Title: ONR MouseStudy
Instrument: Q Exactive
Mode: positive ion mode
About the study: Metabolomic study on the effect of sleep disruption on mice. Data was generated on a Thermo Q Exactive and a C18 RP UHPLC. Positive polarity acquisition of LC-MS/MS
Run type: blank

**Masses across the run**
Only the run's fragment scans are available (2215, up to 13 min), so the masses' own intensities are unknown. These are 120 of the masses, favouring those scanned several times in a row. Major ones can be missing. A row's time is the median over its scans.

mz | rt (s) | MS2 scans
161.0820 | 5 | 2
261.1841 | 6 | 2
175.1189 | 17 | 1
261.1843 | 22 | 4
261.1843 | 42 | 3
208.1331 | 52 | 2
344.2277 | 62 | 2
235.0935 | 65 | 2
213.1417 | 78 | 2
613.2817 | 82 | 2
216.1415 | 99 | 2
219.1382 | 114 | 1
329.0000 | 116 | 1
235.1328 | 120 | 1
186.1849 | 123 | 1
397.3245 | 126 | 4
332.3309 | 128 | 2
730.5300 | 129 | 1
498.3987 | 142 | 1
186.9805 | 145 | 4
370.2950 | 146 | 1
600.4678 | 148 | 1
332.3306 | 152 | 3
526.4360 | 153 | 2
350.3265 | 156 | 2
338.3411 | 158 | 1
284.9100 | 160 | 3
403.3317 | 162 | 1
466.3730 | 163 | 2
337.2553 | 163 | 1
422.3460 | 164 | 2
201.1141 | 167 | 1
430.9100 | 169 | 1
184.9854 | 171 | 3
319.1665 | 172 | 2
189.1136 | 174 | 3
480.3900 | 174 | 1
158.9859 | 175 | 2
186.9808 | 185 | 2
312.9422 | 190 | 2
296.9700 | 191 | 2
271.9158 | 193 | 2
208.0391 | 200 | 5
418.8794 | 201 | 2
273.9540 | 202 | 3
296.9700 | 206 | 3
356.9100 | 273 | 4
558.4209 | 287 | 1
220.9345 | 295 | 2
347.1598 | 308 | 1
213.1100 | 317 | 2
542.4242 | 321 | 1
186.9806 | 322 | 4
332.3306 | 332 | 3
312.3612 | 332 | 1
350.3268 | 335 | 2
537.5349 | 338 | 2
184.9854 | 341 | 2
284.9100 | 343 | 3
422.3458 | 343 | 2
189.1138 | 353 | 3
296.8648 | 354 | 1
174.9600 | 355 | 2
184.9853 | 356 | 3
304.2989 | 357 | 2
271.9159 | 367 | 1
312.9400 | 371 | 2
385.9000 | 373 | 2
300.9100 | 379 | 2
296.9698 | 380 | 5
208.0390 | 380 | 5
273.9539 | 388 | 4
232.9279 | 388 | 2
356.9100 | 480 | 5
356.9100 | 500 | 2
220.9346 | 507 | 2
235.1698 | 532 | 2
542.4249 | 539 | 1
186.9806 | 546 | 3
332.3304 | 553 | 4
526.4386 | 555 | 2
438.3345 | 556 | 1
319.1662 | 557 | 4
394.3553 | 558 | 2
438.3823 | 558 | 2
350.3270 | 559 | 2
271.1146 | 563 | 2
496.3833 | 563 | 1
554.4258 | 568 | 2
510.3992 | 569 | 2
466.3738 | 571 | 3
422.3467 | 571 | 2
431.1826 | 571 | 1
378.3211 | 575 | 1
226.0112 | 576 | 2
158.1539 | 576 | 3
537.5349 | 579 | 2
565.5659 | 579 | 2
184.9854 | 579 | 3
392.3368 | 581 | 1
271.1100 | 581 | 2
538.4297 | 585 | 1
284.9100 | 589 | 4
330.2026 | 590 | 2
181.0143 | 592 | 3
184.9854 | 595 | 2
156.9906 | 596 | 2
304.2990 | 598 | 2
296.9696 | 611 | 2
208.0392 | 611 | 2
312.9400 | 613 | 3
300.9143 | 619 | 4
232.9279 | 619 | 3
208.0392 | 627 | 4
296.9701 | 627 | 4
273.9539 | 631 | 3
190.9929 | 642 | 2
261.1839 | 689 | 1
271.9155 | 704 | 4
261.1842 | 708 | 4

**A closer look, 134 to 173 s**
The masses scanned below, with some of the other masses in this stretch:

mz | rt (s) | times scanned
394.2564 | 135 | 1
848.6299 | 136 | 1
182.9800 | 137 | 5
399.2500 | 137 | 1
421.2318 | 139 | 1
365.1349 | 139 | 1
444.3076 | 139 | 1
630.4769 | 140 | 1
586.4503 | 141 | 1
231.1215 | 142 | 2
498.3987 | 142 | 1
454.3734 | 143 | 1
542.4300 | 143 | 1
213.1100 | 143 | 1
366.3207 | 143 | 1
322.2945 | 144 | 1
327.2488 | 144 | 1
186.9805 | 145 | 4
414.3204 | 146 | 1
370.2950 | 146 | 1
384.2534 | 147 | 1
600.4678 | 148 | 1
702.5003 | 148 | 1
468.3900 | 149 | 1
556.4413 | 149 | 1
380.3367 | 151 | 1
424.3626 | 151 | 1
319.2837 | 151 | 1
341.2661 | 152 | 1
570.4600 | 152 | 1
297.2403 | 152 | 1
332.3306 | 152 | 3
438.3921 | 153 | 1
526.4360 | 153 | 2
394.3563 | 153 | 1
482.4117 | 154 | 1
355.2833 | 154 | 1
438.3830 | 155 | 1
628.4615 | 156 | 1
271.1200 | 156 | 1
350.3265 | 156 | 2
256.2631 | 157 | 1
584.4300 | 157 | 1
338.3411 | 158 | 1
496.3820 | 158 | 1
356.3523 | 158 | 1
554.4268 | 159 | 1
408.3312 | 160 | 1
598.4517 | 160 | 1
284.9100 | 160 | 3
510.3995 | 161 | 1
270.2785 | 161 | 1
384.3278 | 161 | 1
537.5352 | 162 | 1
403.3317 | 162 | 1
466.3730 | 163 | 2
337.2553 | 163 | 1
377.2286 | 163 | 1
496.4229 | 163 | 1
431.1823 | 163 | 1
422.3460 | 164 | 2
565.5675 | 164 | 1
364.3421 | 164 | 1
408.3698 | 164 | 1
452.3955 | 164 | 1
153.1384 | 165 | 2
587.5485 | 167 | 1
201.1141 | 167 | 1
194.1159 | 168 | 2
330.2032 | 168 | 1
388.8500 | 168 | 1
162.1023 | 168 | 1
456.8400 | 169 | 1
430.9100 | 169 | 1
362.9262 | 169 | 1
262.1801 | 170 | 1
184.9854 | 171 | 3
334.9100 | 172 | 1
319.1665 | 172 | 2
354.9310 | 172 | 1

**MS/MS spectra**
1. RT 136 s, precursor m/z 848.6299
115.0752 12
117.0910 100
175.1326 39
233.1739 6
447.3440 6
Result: Likely CC(O)COC(C)COC(C)COC(C)COC(C)COC(C)COC(C)COC(C)COC(C)COC(C)COC(C)COC(C)COC(C)COC(C)CO (C42H86O15, [M+NH4]+).
Chance of each structure for C42H86O15 [M+NH4]+: CC(O)COC(C)COC(C)COC(C)COC(C)COC(C)COC(C)COC(C)COC(C)COC(C)COC(C)COC(C)COC(C)COC(C)CO (77%) | other (23%)

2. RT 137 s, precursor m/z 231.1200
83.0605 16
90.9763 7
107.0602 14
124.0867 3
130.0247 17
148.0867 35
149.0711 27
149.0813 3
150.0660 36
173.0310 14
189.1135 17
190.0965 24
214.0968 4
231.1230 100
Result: No annotation.

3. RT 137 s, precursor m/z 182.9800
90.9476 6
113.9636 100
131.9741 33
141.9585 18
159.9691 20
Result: Likely inorganic or metal-containing ion.

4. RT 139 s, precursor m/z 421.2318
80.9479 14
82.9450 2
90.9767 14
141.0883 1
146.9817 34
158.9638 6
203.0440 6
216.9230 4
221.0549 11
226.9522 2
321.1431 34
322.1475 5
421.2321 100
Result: Fragment formulas: 321.1431 C12H27NaO6P+, 221.0549 C6H15NaO5P+, 203.0440 C6H13NaO4P+, 146.9817 C2H5NaO4P+, 141.0883 C6H14NaO2+. Likely Tri(butoxyethyl)phosphate, CCCCOCCOP(=O)(OCCOCCCC)OCCOCCCC (C18H39O7P, [M+Na]+). Likely class: Organic phosphoric acids and derivatives.
Chance of each structure for C18H39O7P [M+Na]+: Tri(butoxyethyl)phosphate, CCCCOCCOP(=O)(OCCOCCCC)OCCOCCCC (77%) | other (23%)

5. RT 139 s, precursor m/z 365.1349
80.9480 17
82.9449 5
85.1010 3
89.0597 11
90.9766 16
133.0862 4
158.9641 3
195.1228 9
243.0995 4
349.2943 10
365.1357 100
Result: No confident match or formula.

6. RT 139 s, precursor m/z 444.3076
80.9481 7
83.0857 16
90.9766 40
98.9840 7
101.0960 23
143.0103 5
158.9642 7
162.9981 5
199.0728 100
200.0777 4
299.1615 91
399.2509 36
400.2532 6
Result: Likely formula C20H43O7P ([M+NH4]+, ion C20H47NO7P+).
Chance of each structure for C20H43O7P [M+NH4]+: CCCCCCOCCOP(=O)(OCCOCCCC)OCCOCCCC (in silico) (10%) | other (90%)

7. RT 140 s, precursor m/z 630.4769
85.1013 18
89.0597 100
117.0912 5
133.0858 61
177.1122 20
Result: Ion formula probably C31H68NO11+.

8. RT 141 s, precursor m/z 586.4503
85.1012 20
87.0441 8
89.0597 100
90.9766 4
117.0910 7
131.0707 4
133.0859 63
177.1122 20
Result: Fragment formulas: 177.1122 C8H17O4+, 133.0859 C6H13O3+, 89.0597 C4H9O2+, 85.1012 C6H13+. Tentatively CCCCCCCCCCCOCCOCCOCCOCCOCCOCCOCCOCCOCCO or a related isomer (C29H60O10, [M+NH4]+). Likely class: Organooxygen compounds.

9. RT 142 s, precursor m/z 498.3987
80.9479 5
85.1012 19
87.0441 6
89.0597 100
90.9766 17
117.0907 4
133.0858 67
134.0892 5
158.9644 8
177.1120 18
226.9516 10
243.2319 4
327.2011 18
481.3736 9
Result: Tentatively CCCCCCCCCCCOCCOCCOCCOCCOCCOCCOCCO or a related isomer (C25H52O8, [M+NH4]+).

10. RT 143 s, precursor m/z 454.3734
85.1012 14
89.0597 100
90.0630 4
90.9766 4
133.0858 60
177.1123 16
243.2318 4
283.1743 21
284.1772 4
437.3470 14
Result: Tentatively CCCCCCCCCCCOCCOCCOCCOCCOCCOCCO or a related isomer (C23H48O7, [M+NH4]+).
Chance of each structure for C23H48O7 [M+NH4]+: CCCCCCCCCCCOCCOCCOCCOCCOCCOCCO (39%) | other (61%)

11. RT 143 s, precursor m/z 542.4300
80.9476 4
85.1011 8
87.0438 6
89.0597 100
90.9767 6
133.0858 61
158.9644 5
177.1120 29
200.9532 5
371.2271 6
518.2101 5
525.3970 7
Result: Unassigned.

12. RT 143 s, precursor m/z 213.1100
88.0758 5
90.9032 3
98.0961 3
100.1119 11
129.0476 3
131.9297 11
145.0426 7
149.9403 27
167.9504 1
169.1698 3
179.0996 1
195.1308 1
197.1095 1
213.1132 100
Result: Unassigned.

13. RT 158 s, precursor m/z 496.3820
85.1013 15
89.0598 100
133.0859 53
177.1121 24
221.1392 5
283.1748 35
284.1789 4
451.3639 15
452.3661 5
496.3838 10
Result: Likely formula C25H50O8 ([M+NH4]+, ion C25H54NO8+).
Chance of each structure for C25H50O8 [M+NH4]+: CCCCCCCCCCCCOCCOCCOCCOCCOCCOCCOC=O (in silico) (16%) | other (84%)

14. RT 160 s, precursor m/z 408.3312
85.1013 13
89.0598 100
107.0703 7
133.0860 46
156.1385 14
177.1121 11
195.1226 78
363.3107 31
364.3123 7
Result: Assigned product ions: 363.3107 C20H43O5+, 195.1226 C8H19O5+, 156.1385 C9H18NO+, 107.0703 C4H11O3+, 85.1013 C6H13+. Tentatively 2-[2-[2-(2-dodecoxyethoxy)ethoxy]ethoxy]ethyl formate, CCCCCCCCCCCCOCCOCCOCCOCCOC=O or a related isomer (C21H42O6, [M+NH4]+).
Chance of each structure for C21H42O6 [M+NH4]+: 2-[2-[2-(2-dodecoxyethoxy)ethoxy]ethoxy]ethyl formate, CCCCCCCCCCCCOCCOCCOCCOCCOC=O (34%) | other (66%)

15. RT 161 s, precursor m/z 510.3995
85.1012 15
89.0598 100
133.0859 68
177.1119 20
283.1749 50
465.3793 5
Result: Likely formula C26H52O8 ([M+NH4]+, ion C26H56NO8+).

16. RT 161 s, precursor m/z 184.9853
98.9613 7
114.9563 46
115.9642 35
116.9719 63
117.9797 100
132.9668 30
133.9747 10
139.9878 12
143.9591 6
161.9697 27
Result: Likely inorganic or metal-containing ion.

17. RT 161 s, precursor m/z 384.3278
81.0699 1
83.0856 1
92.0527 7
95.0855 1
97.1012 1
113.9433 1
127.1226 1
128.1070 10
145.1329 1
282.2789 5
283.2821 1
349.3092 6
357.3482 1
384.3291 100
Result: Unknown.

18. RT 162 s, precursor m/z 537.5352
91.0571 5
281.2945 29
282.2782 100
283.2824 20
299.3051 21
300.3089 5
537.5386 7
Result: Fragment formulas: 299.3051 C18H39N2O+, 282.2782 C18H36NO+, 281.2945 C18H37N2+. Tentatively N-[2-(hexadecanoylamino)ethyl]hexadecanamide, CCCCCCCCCCCCCCCC(=O)NCCNC(=O)CCCCCCCCCCCCCCC or a related isomer (C34H68N2O2, [M+H]+).
Chance of each structure for C34H68N2O2 [M+H]+: N-[2-(hexadecanoylamino)ethyl]hexadecanamide, CCCCCCCCCCCCCCCC(=O)NCCNC(=O)CCCCCCCCCCCCCCC (39%) | other (61%)

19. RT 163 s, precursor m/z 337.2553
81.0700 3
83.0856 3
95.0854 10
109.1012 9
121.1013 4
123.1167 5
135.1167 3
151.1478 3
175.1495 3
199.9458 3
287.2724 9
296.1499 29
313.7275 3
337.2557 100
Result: Unassigned.

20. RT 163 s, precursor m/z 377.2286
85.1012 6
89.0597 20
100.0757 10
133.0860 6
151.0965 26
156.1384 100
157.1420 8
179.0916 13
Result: Tentative formulas, best first: C17H33N2O7+, score 0.27.

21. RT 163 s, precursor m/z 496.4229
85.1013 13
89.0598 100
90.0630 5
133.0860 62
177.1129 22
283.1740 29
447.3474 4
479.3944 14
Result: Likely formula C26H54O7 ([M+NH4]+, ion C26H58NO7+).

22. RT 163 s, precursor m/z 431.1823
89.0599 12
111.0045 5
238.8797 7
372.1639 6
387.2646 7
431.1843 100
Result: Ion formula probably C25H28NaO5+.

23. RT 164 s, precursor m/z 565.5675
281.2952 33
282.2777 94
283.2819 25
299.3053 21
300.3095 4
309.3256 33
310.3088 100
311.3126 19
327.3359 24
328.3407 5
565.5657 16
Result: Composition C36H73N2O2+; not identified further.

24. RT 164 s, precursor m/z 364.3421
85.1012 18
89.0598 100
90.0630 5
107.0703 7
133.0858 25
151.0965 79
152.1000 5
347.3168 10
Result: Tentatively 2-[2-(2-tetradecoxyethoxy)ethoxy]ethanol, CCCCCCCCCCCCCCOCCOCCOCCO or a related isomer (C20H42O4, [M+NH4]+).
Chance of each structure for C20H42O4 [M+NH4]+: 2-[2-(2-tetradecoxyethoxy)ethoxy]ethanol, CCCCCCCCCCCCCCOCCOCCOCCO (38%) | other (62%)

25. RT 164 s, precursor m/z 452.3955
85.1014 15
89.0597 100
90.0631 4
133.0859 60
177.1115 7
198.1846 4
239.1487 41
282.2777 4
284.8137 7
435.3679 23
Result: Assigned product ions: 435.3679 C24H51O6+, 239.1487 C10H23O6+, 85.1014 C6H13+. [M+NH4]+ of C24H50O6; probably CCCCCCCCCCCCCCOCCOCCOCCOCCOCCO or a near isomer.

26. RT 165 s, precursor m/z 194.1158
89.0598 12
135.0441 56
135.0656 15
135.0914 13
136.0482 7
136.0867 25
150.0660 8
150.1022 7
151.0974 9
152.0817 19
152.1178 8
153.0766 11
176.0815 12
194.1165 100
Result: Unassigned.

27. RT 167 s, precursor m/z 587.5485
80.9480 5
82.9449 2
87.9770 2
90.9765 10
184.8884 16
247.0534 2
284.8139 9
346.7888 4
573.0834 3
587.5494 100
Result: Composition C36H72N2NaO2+; not identified further. This ion alone may not settle the call.

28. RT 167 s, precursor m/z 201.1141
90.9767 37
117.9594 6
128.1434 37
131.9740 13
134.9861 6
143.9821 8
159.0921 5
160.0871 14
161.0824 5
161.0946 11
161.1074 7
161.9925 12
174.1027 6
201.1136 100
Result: Losses from the precursor: HCN to 174.1027.

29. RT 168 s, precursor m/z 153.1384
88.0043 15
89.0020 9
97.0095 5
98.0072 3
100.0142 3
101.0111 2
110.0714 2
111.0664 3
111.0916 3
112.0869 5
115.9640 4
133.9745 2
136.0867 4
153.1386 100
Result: Ion formula probably C9H17N2+. This ion alone may not settle the call.

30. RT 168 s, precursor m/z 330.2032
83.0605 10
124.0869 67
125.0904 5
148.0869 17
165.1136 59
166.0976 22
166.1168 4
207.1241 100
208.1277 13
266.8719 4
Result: No annotation.

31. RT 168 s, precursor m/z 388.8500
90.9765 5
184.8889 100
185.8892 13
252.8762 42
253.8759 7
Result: Likely inorganic or metal-containing ion.

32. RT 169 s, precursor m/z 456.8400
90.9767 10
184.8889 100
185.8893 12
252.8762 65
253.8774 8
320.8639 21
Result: Likely inorganic or metal-containing ion.

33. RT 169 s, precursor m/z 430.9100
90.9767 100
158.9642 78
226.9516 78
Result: Likely salt cluster ion.

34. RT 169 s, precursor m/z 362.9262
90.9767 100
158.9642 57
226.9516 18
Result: Likely salt cluster ion.

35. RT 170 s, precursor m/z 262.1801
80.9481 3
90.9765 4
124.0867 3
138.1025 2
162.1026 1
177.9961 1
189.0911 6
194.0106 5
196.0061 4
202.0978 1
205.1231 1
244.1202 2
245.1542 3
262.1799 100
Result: Ion formula probably C16H24NO2+.

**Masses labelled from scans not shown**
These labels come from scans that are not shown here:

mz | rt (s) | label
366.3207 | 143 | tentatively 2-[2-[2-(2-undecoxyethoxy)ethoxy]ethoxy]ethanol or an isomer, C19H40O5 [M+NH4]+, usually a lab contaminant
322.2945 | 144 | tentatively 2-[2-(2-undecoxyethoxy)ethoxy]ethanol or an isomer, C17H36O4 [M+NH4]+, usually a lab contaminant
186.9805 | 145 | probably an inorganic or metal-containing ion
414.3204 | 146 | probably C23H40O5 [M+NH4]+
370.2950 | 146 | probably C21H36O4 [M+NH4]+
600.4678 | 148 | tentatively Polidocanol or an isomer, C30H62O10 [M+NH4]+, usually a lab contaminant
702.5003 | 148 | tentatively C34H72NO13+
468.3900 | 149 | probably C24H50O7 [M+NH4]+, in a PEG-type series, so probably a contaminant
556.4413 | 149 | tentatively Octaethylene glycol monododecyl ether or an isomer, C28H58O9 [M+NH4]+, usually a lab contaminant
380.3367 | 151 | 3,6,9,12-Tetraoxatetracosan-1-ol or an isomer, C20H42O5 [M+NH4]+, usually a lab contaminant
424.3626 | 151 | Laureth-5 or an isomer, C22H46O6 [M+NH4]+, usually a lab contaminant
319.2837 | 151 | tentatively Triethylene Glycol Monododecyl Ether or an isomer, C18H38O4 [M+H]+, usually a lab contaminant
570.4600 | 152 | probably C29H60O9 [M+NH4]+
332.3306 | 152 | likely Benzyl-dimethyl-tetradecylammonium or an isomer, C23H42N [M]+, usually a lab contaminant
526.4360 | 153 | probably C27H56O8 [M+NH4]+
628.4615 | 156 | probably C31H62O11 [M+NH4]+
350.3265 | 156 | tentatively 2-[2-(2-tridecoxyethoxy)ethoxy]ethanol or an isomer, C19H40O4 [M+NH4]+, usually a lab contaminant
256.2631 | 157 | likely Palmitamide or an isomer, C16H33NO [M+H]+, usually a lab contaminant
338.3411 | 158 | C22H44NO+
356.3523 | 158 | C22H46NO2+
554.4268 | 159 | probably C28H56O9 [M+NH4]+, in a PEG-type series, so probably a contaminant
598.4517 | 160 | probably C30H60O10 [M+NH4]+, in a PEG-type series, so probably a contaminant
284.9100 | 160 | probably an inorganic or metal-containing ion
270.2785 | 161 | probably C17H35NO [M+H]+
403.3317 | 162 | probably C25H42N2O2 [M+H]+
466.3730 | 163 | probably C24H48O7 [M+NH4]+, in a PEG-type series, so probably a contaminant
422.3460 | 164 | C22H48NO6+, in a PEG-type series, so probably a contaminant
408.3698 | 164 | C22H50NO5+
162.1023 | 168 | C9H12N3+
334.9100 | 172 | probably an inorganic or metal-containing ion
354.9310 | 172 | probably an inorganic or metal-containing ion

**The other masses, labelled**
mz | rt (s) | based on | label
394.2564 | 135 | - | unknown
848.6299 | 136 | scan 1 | likely CC(O)COC(C)COC(C)COC(C)COC(C)COC(C)COC(C)COC(C)COC(C)COC(C)COC(C)COC(C)COC(C)COC(C)CO, C42H86O15 [M+NH4]+, usually a lab contaminant
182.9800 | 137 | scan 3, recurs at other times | probably an inorganic or metal-containing ion (perhaps background, or a peak's tail)
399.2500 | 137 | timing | probably [M+H]+ of the molecule that gives 421.2318 (likely Tri(butoxyethyl)phosphate), usually a lab contaminant
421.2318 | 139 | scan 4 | likely Tri(butoxyethyl)phosphate, C18H39O7P [M+Na]+, usually a lab contaminant
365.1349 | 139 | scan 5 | unknown
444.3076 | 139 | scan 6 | probably C20H43O7P [M+NH4]+
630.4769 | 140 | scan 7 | tentatively C31H68NO11+
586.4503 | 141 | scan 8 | tentatively CCCCCCCCCCCOCCOCCOCCOCCOCCOCCOCCOCCOCCO or an isomer, C29H60O10 [M+NH4]+, usually a lab contaminant
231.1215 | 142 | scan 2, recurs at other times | unknown (perhaps background, or a peak's tail)
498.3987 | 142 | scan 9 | tentatively CCCCCCCCCCCOCCOCCOCCOCCOCCOCCOCCO or an isomer, C25H52O8 [M+NH4]+, usually a lab contaminant
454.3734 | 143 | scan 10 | tentatively CCCCCCCCCCCOCCOCCOCCOCCOCCOCCO or an isomer, C23H48O7 [M+NH4]+, usually a lab contaminant
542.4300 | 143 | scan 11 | unknown
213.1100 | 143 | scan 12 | unknown
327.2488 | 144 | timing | probably [M+Na]+ of the molecule that gives 322.2945 (tentatively 2-[2-(2-undecoxyethoxy)ethoxy]ethanol or an isomer), usually a lab contaminant
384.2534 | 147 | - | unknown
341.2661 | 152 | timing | probably [M+Na]+ of the molecule that gives 319.2837 (tentatively Triethylene Glycol Monododecyl Ether or an isomer), usually a lab contaminant
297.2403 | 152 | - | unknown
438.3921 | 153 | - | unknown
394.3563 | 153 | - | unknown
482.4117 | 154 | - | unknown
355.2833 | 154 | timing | probably [M+Na]+ of the molecule that gives 350.3265 (tentatively 2-[2-(2-tridecoxyethoxy)ethoxy]ethanol or an isomer), usually a lab contaminant
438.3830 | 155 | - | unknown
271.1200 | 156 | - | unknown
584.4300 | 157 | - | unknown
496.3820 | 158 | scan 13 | probably C25H50O8 [M+NH4]+
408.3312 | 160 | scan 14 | tentatively 2-[2-[2-(2-dodecoxyethoxy)ethoxy]ethoxy]ethyl formate or an isomer, C21H42O6 [M+NH4]+, usually a lab contaminant
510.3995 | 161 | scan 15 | probably C26H52O8 [M+NH4]+, in a PEG-type series, so probably a contaminant
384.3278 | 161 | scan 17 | unknown
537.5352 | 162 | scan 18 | tentatively N-[2-(hexadecanoylamino)ethyl]hexadecanamide or an isomer, C34H68N2O2 [M+H]+, usually a lab contaminant
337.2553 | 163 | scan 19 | unknown
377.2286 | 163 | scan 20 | unknown
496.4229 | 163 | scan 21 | probably C26H54O7 [M+NH4]+
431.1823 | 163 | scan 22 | tentatively C25H28NaO5+
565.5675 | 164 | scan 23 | probably C36H73N2O2+
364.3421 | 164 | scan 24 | tentatively 2-[2-(2-tetradecoxyethoxy)ethoxy]ethanol or an isomer, C20H42O4 [M+NH4]+, usually a lab contaminant
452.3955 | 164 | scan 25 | likely CCCCCCCCCCCCCCOCCOCCOCCOCCOCCO or an isomer, C24H50O6 [M+NH4]+, usually a lab contaminant
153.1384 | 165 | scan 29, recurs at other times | tentatively C9H17N2+ (perhaps background, or a peak's tail)
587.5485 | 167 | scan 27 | probably C36H72N2NaO2+
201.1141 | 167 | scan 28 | unknown
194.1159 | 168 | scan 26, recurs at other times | unknown (perhaps background, or a peak's tail)
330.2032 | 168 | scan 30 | unknown
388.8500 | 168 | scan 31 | probably an inorganic or metal-containing ion
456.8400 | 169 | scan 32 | probably an inorganic or metal-containing ion
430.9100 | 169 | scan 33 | probably a salt cluster ion
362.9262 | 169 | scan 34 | probably a salt cluster ion
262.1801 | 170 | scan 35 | tentatively C16H24NO2+
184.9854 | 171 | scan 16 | probably an inorganic or metal-containing ion
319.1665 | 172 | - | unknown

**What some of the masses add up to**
- At 139 s, 2 masses probably come from one molecule, likely Tri(butoxyethyl)phosphate (C18H39O7P), usually a lab contaminant: 421.2318 [M+Na]+ and 399.2500 [M+H]+.
- At 144 s, 2 masses probably come from one molecule, tentatively 2-[2-(2-undecoxyethoxy)ethoxy]ethanol or an isomer (C17H36O4), usually a lab contaminant: 322.2945 [M+NH4]+ and 327.2488 [M+Na]+.
- At 151 s, 2 masses probably come from one molecule, tentatively Triethylene Glycol Monododecyl Ether or an isomer (C18H38O4), usually a lab contaminant: 319.2837 [M+H]+ and 341.2661 [M+Na]+.
- At 156 s, 2 masses probably come from one molecule, tentatively 2-[2-(2-tridecoxyethoxy)ethoxy]ethanol or an isomer (C19H40O4), usually a lab contaminant: 350.3265 [M+NH4]+ and 355.2833 [M+Na]+.